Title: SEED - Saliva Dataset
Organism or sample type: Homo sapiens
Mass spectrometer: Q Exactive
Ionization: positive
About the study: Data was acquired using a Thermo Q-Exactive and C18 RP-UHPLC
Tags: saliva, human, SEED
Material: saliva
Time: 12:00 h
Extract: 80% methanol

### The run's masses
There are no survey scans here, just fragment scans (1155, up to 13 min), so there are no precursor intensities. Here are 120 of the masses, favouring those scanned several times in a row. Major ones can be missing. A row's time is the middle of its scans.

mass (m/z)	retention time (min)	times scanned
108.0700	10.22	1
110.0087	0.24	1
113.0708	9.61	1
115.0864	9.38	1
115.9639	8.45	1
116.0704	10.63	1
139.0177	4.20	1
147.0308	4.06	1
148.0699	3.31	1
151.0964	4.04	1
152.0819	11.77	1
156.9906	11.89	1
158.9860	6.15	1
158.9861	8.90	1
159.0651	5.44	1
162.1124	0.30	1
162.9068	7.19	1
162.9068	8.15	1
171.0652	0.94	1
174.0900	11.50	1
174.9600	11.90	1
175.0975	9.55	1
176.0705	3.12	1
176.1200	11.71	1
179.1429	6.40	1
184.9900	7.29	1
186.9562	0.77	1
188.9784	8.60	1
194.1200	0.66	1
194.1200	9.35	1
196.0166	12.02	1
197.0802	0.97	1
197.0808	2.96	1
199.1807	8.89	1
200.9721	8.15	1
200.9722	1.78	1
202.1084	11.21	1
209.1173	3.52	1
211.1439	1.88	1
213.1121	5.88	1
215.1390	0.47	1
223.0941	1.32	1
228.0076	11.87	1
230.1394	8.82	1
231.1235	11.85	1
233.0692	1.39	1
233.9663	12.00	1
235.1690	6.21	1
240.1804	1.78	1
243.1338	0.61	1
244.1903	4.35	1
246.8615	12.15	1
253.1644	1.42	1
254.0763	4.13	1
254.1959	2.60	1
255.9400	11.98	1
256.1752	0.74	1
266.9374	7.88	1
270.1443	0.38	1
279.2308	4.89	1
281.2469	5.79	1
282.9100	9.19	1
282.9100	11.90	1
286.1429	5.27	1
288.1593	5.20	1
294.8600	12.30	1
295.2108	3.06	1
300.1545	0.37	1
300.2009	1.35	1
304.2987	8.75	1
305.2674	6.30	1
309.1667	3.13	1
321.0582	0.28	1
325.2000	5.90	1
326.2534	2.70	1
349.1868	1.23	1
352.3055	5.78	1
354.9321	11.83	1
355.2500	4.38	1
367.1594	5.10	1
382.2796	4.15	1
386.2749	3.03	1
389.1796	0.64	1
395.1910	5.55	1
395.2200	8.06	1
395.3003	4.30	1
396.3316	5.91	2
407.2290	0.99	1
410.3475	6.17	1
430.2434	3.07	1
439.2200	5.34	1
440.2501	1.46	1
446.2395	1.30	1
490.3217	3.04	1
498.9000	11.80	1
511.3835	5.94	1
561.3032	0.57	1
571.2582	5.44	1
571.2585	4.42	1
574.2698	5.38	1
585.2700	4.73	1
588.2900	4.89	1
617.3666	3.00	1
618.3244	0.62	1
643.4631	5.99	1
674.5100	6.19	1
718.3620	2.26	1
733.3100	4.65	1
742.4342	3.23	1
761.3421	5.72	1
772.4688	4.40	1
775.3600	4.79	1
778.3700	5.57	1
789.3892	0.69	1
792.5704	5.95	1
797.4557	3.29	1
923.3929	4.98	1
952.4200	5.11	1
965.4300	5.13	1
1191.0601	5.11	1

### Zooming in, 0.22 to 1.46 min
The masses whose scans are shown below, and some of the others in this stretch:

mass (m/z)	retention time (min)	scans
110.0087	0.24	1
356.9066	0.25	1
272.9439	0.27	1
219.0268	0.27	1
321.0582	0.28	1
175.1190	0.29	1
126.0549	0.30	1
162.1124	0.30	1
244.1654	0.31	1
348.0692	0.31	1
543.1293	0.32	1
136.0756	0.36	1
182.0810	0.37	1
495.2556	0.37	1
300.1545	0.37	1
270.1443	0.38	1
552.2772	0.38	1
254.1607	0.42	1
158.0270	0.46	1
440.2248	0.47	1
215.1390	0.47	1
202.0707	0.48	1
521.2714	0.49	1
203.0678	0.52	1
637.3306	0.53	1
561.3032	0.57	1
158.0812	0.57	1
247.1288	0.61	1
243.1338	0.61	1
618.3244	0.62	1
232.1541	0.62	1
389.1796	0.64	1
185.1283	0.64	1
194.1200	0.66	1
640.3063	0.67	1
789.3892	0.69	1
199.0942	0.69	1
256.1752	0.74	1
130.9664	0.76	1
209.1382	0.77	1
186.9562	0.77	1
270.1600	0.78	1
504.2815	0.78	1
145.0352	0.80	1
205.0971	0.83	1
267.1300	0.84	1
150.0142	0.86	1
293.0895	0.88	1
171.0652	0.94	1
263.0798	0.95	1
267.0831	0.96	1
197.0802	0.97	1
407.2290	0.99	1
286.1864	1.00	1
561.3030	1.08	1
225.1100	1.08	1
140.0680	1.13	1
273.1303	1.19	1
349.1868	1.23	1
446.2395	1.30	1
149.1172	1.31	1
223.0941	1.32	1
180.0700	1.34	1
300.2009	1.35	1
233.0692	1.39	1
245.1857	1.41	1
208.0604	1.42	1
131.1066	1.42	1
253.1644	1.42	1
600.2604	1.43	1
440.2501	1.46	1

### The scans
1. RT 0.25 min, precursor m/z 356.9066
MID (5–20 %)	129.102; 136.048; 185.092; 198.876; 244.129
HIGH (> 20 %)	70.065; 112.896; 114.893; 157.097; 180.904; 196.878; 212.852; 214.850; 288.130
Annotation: Likely inorganic or metal-containing ion. Confidence 0.80.

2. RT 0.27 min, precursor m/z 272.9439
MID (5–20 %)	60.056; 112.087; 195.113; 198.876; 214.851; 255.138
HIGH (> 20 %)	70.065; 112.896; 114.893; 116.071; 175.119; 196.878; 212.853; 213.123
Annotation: By mass alone: 70.065 C4H8N+. Often a marker: 70.065 (proline immonium); isomers are possible.

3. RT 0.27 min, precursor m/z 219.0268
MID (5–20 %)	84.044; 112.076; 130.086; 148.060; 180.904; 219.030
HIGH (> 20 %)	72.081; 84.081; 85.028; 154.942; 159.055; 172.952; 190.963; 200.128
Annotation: By mass alone: 85.028 C4H5O2+, 84.044 C4H6NO+. Often a marker: 84.044 (glutamate or glutamine fragment); isomers are possible.

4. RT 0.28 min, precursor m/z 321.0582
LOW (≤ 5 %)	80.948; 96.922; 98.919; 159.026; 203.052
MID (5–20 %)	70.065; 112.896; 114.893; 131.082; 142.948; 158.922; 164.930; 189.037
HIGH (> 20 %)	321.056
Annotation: Likely inorganic or metal-containing ion. This scan alone may not settle the call. Confidence 0.78.

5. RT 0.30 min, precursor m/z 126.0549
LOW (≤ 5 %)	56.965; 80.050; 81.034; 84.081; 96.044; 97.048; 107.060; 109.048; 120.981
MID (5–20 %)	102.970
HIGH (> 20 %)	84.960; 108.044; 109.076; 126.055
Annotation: Ion formula C6H8NO2+; adduct and structure open. Possibly formed in the source.

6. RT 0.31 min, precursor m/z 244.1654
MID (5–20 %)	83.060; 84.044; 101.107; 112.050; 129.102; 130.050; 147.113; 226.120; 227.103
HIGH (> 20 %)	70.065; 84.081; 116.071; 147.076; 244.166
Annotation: [M+H]+ of C11H21N3O3; a weak lead is Lysylproline, NCCCCC(N)C(=O)N1CCCC1C(=O)O or something close to it. Confidence 0.55.
Possible structures for C11H21N3O3 [M+H]+ (probability):
  0.24 Lysylproline, NCCCCC(N)C(=O)N1CCCC1C(=O)O
  0.76 something else
Fragment ions:
  m/z 70.065 C4H8N+ (C7H14N2O3 lost)
  m/z 83.060 C4H7N2+ (C7H15NO3 lost)
  m/z 84.044 C4H6NO+ (C7H16N2O2 lost)
  m/z 84.081 C5H10N+ (C6H12N2O3 lost)
  m/z 101.107 C5H13N2+ (C6H9NO3 lost)
  m/z 112.050 C4H6N3O+ (C7H16O2 lost)
  m/z 116.071 C5H10NO2+ (C6H12N2O lost)
  m/z 129.102 C6H13N2O+ (C5H9NO2 lost)
  m/z 130.050 C5H8NO3+ (C6H14N2 lost)
  m/z 147.076 C5H11N2O3+ (C6H11N lost)
  m/z 147.113 C6H15N2O2+ (C5H7NO lost)
  m/z 244.166 precursor

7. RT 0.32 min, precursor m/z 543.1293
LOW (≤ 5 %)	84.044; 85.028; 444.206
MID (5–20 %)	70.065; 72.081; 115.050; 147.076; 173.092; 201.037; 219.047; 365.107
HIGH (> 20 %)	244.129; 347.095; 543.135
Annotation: By mass alone: 173.092 C7H13N2O3+, 147.076 C5H11N2O3+, 115.050 C4H7N2O2+, 85.028 C4H5O2+, 84.044 C4H6NO+, 72.081 C4H10N+, 70.065 C4H8N+. Often a marker: 70.065 (proline immonium); isomers are possible.

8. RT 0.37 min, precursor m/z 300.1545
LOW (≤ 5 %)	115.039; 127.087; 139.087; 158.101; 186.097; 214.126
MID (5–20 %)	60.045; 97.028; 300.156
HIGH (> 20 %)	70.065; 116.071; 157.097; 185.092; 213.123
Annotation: [M+H]+ of C13H21N3O5; probably Ser-Pro-Pro, NC(CO)C(=O)N1CCCC1C(=O)N1CCCC1C(=O)O or a near isomer. Confidence 0.77. Class: Polypeptides.
Fragment ions:
  m/z 60.045 C2H6NO+
  m/z 70.065 C4H8N+
  m/z 97.028 C5H5O2+
  m/z 116.071 C5H10NO2+ (C8H12N2O3 lost)
  m/z 157.097 C7H13N2O2+ (C6H9NO3 lost)
  m/z 185.092 C8H13N2O3+ (C5H9NO2 lost)
  m/z 213.123 C10H17N2O3+ (C3H5NO2 lost)
  m/z 300.156 precursor

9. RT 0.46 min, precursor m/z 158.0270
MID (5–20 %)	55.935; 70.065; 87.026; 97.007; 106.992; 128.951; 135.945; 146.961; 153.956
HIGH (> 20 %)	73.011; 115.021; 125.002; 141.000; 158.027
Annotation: Ion C6H8NO2S+, likely [M+H]+ of C6H7NO2S; structure open. Confidence 0.80.
Fragment ions:
  m/z 70.065 C4H8N+ (C2O2S lost)
  m/z 73.011 C3H5S+ (C3H3NO2 lost)
  m/z 87.026 C4H7S+ (C2HNO2 lost)
  m/z 115.021 C5H7OS+ (HNCO lost)
  m/z 141.000 C6H5O2S+ (NH3 lost)
  m/z 158.027 precursor

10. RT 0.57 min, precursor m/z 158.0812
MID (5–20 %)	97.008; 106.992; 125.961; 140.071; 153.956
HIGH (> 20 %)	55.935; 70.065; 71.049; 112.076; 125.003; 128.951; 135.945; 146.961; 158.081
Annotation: Ion C7H12NO3+, likely [M+H]+ of C7H11NO3; structure open. Some main peaks are unassigned, so the spectrum may be mixed.

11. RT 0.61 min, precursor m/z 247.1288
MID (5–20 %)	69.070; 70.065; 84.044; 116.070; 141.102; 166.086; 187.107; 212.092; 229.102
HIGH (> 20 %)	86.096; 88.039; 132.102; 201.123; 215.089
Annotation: Ion C10H19N2O5+, likely [M+H]+ of C10H18N2O5; structure open. Confidence 0.99.
Possible structures for C10H18N2O5 [M+H]+ (probability):
  0.16 Asp-Ile, CCC(C)C(NC(=O)C(N)CC(=O)O)C(=O)O
  0.10 aspartylleucine, CC(C)CC(NC(=O)C(N)CC(=O)O)C(=O)O
  0.74 something else
Fragment ions:
  m/z 69.070 C5H9+ (C5H10N2O5 lost)
  m/z 70.065 C4H8N+ (C6H11NO5 lost)
  m/z 84.044 C4H6NO+ (C6H13NO4 lost)
  m/z 86.096 C5H12N+ (C5H7NO5 lost)
  m/z 88.039 C3H6NO2+ (C7H13NO3 lost)
  m/z 116.070 C5H10NO2+ (C5H9NO3 lost)
  m/z 132.102 C6H14NO2+ (C4H5NO3 lost)
  m/z 141.102 C7H13N2O+ (C3H6O4 lost)
  m/z 166.086 C9H12NO2+
  m/z 187.107 C8H15N2O3+ (C2H4O2 lost)
  m/z 201.123 C9H17N2O3+ (CH2O2 lost)
  m/z 212.092 C10H14NO4+ (H2O + NH3 lost)

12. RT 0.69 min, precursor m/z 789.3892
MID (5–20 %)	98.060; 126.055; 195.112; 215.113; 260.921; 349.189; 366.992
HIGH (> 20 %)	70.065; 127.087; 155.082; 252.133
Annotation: By mass alone: 155.082 C7H11N2O2+, 127.087 C6H11N2O+, 126.055 C6H8NO2+, 98.060 C5H8NO+, 70.065 C4H8N+. Often a marker: 70.065 (proline immonium); isomers are possible.

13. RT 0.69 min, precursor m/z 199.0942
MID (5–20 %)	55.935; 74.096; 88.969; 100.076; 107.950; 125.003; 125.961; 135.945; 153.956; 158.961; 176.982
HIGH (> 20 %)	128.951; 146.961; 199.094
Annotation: Ion formula probably C8H16NaO4+. This ion alone may not settle the call. Some main peaks are unassigned, so the spectrum may be mixed.

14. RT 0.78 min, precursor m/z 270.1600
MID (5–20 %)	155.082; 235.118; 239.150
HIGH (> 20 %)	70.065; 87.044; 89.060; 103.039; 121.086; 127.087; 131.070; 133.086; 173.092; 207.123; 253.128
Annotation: By mass alone: 70.065 C4H8N+. Often a marker: 70.065 (proline immonium); isomers are possible.

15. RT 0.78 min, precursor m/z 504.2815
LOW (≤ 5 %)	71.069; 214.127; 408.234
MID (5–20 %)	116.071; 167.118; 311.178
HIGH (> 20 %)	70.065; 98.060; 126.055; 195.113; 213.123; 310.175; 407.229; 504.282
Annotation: [M+H]+ of C25H37N5O6; a weak lead is O=C(O)C1CCCN1C(=O)C1CCCN1C(=O)C1CCCN1C(=O)C1CCCN1C(=O)C1CCCN1 or something close to it. Confidence 0.53.
Possible structures for C25H37N5O6 [M+H]+ (probability):
  0.46 O=C(O)C1CCCN1C(=O)C1CCCN1C(=O)C1CCCN1C(=O)C1CCCN1C(=O)C1CCCN1
  0.54 something else
Fragment ions:
  m/z 70.065 C4H8N+
  m/z 98.060 C5H8NO+
  m/z 116.071 C5H10NO2+
  m/z 126.055 C6H8NO2+
  m/z 167.118 C9H15N2O+
  m/z 195.113 C10H15N2O2+
  m/z 213.123 C10H17N2O3+
  m/z 310.175 C15H24N3O4+ (C10H14N2O2 lost)
  m/z 407.229 C20H31N4O5+ (C5H7NO lost)
  m/z 504.282 precursor

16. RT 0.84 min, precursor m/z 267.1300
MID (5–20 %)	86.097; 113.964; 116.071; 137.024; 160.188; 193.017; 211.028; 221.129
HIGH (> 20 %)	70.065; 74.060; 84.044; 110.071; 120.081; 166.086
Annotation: By mass alone: 116.071 C5H10NO2+, 86.097 C5H12N+, 84.044 C4H6NO+, 74.060 C3H8NO+, 70.065 C4H8N+. Often a marker: 84.044 (glutamate or glutamine fragment), 70.065 (proline immonium); isomers are possible.

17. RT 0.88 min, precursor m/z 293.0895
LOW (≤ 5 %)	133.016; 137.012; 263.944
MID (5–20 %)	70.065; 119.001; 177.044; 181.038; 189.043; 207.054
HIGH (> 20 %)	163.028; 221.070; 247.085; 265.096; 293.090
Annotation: Losses from the precursor: CO to 265.096, CH2O2 to 247.085. By mass alone: 70.065 C4H8N+. Often a marker: 70.065 (proline immonium); isomers are possible.

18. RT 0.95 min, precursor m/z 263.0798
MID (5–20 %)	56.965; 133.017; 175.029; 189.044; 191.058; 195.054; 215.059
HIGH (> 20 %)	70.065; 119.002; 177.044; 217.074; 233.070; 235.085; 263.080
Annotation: Likely metal adduct ion. Confidence 0.70.

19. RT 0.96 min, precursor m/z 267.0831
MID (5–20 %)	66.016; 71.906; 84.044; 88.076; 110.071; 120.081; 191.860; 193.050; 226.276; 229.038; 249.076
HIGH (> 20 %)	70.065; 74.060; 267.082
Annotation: Ranked ion formulas (unconfirmed): C9H11N6O4+ 0.66; C8H15N2O8+ 0.10. If right, neutral C9H10N6O4, [M+H]+. Under C9H11N6O4+: assigned ions: 110.071 C5H8N3+, 84.044 C4H6NO+, 74.060 C3H8NO+, 70.065 C4H8N+.

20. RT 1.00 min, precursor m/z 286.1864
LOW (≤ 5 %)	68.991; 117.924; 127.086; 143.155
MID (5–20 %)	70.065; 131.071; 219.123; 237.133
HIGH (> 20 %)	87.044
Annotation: Ion formula probably C11H28NO7+. Confidence 0.71.
Possible structures for C11H24O7 [M+NH4]+ (probability):
  0.15 COC(O)COCCOCCOCCOCCO
  0.85 something else
Fragment ions:
  m/z 87.044 C4H7O2+
  m/z 131.071 C6H11O3+
  m/z 219.123 C10H19O5+
  m/z 237.133 C10H21O6+

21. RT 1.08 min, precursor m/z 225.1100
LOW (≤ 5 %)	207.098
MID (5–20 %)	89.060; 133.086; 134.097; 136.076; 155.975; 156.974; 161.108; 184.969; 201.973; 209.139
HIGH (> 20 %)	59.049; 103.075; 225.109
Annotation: Losses from the precursor: H2O to 207.098. By mass alone: 161.108 C10H13N2+, 134.097 C9H12N+, 133.086 C6H13O3+, 103.075 C5H11O2+, 89.060 C4H9O2+, 59.049 C3H7O+. Often a marker: 133.086 (polyethylene glycol unit), 89.060 (polyethylene glycol unit); isomers are possible.

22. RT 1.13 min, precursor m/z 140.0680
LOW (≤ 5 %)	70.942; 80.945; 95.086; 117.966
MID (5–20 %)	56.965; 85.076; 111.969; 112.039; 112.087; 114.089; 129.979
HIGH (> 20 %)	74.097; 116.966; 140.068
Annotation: Ion formula C5H11NNaO2+; adduct and structure open. This ion alone may not settle the call.

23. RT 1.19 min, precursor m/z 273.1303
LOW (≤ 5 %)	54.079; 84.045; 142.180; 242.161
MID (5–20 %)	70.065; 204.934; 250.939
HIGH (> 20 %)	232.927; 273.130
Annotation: Likely inorganic or metal-containing ion. This scan alone may not settle the call. Confidence 0.78.

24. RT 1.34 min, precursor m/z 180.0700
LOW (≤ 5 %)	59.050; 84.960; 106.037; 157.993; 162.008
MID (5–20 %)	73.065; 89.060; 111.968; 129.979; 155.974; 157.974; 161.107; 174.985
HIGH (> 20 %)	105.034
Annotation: By mass alone: 89.060 C4H9O2+, 73.065 C4H9O+.

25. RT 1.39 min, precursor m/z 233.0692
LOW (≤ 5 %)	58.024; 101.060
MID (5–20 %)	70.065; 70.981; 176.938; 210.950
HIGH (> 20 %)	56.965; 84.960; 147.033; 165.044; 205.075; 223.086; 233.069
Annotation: Probably not a sample metabolite as such: calcium adduct ion, CaC8H17O5+. Confidence 0.78.

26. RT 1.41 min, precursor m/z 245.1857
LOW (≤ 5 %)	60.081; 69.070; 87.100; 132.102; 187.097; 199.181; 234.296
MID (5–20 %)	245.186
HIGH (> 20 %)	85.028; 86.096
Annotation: [M+H]+ of C12H24N2O3; a weak lead is Leucylleucine, CC(C)CC(N)C(=O)NC(CC(C)C)C(=O)O or something close to it. Confidence 0.56.
Fragment ions:
  m/z 69.070 C5H9+ (C7H16N2O3 lost)
  m/z 85.028 C4H5O2+ (C8H20N2O lost)
  m/z 86.096 C5H12N+ (C7H13NO3 lost)
  m/z 245.186 precursor

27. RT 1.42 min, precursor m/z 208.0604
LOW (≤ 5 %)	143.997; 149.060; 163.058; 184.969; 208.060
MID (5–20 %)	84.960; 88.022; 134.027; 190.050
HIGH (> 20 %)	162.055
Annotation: Ion C10H10NO4+, likely [M+H]+ of C10H9NO4; structure open. Confidence 0.90.
Fragment ions:
  m/z 162.055 C9H8NO2+ (CH2O2 lost)
  m/z 190.050 C10H8NO3+ (H2O lost)
  m/z 208.060 precursor

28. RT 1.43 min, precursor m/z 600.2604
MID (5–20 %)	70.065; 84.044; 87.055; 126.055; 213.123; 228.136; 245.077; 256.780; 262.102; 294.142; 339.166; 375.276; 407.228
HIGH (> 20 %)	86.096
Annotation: Ion C24H38N7O11+, likely [M+H]+ of C24H37N7O11; structure open. Confidence 0.89.
Fragment ions:
  m/z 70.065 C4H8N+
  m/z 84.044 C4H6NO+
  m/z 86.096 C5H12N+
  m/z 87.055 C3H7N2O+
  m/z 126.055 C6H8NO2+
  m/z 213.123 C10H17N2O3+
  m/z 245.077 C9H13N2O6+
  m/z 262.102 C7H14N6O5+•
  m/z 339.166 C15H23N4O5+
  m/z 375.276 C21H35N4O2+

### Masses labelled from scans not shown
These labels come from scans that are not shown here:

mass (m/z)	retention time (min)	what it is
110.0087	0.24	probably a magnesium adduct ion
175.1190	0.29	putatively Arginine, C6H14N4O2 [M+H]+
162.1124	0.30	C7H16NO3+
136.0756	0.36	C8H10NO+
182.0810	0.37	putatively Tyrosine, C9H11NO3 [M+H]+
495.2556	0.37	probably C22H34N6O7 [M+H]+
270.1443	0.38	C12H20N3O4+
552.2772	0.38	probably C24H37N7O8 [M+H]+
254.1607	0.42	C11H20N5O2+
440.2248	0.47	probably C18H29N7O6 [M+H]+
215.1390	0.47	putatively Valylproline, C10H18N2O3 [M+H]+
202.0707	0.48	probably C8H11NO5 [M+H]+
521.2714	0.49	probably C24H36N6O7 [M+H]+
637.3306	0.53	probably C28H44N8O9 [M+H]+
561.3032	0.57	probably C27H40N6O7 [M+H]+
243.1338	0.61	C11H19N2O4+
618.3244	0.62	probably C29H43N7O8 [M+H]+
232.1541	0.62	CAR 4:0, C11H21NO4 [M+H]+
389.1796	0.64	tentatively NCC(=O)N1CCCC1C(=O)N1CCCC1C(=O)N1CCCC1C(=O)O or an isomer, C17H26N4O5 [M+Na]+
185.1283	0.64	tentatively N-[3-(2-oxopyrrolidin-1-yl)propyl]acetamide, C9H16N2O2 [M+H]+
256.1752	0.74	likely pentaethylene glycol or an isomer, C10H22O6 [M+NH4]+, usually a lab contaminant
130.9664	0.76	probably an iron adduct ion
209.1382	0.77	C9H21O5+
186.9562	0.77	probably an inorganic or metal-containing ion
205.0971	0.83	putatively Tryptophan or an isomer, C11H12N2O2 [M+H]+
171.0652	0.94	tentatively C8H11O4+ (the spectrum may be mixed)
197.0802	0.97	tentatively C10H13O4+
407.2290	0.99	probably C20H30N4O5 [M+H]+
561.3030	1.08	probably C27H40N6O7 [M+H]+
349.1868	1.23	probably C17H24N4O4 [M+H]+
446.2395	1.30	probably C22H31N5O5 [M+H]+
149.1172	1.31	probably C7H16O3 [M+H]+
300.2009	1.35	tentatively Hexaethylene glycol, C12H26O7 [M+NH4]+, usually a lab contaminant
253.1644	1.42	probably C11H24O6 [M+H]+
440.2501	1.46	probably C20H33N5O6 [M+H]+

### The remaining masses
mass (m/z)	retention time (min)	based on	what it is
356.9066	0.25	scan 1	probably an inorganic or metal-containing ion
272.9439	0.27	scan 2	not assigned
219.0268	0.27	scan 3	not assigned
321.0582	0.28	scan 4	probably an inorganic or metal-containing ion
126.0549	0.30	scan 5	probably C6H8NO2+
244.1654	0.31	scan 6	tentatively Lysylproline or an isomer, C11H21N3O3 [M+H]+
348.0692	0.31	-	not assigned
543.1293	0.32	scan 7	not assigned
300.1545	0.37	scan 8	likely Ser-Pro-Pro or an isomer, C13H21N3O5 [M+H]+
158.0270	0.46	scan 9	probably C6H7NO2S [M+H]+
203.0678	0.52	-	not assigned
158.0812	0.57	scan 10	probably C7H11NO3 [M+H]+ (the spectrum may be mixed)
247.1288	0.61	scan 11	probably C10H18N2O5 [M+H]+
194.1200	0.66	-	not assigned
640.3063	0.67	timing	probably [M+Na]+ of the molecule that gives 618.3244 (C29H43N7O8)
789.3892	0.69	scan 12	not assigned
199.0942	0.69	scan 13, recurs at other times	tentatively C8H16NaO4+ (the spectrum may be mixed) (perhaps background, or a peak's tail)
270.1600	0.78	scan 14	not assigned
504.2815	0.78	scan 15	tentatively O=C(O)C1CCCN1C(=O)C1CCCN1C(=O)C1CCCN1C(=O)C1CCCN1C(=O)C1CCCN1 or an isomer, C25H37N5O6 [M+H]+
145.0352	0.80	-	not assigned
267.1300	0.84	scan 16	not assigned
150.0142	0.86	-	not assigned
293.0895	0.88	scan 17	not assigned
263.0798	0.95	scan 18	probably a metal adduct ion
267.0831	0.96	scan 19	not assigned
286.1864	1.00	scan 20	tentatively C11H28NO7+
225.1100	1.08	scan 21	not assigned
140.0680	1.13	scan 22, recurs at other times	probably C5H11NNaO2+ (perhaps background, or a peak's tail)
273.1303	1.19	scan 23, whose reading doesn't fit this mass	not assigned
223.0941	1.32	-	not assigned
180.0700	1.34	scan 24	not assigned
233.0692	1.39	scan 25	probably a calcium adduct ion
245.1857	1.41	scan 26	tentatively Leucylleucine or an isomer, C12H24N2O3 [M+H]+
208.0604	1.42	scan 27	probably C10H9NO4 [M+H]+
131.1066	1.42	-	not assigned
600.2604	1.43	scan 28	probably C24H37N7O11 [M+H]+

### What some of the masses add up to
- At 0.62 min, 2 masses probably come from one molecule, C29H43N7O8: 618.3244 [M+H]+ and 640.3063 [M+Na]+.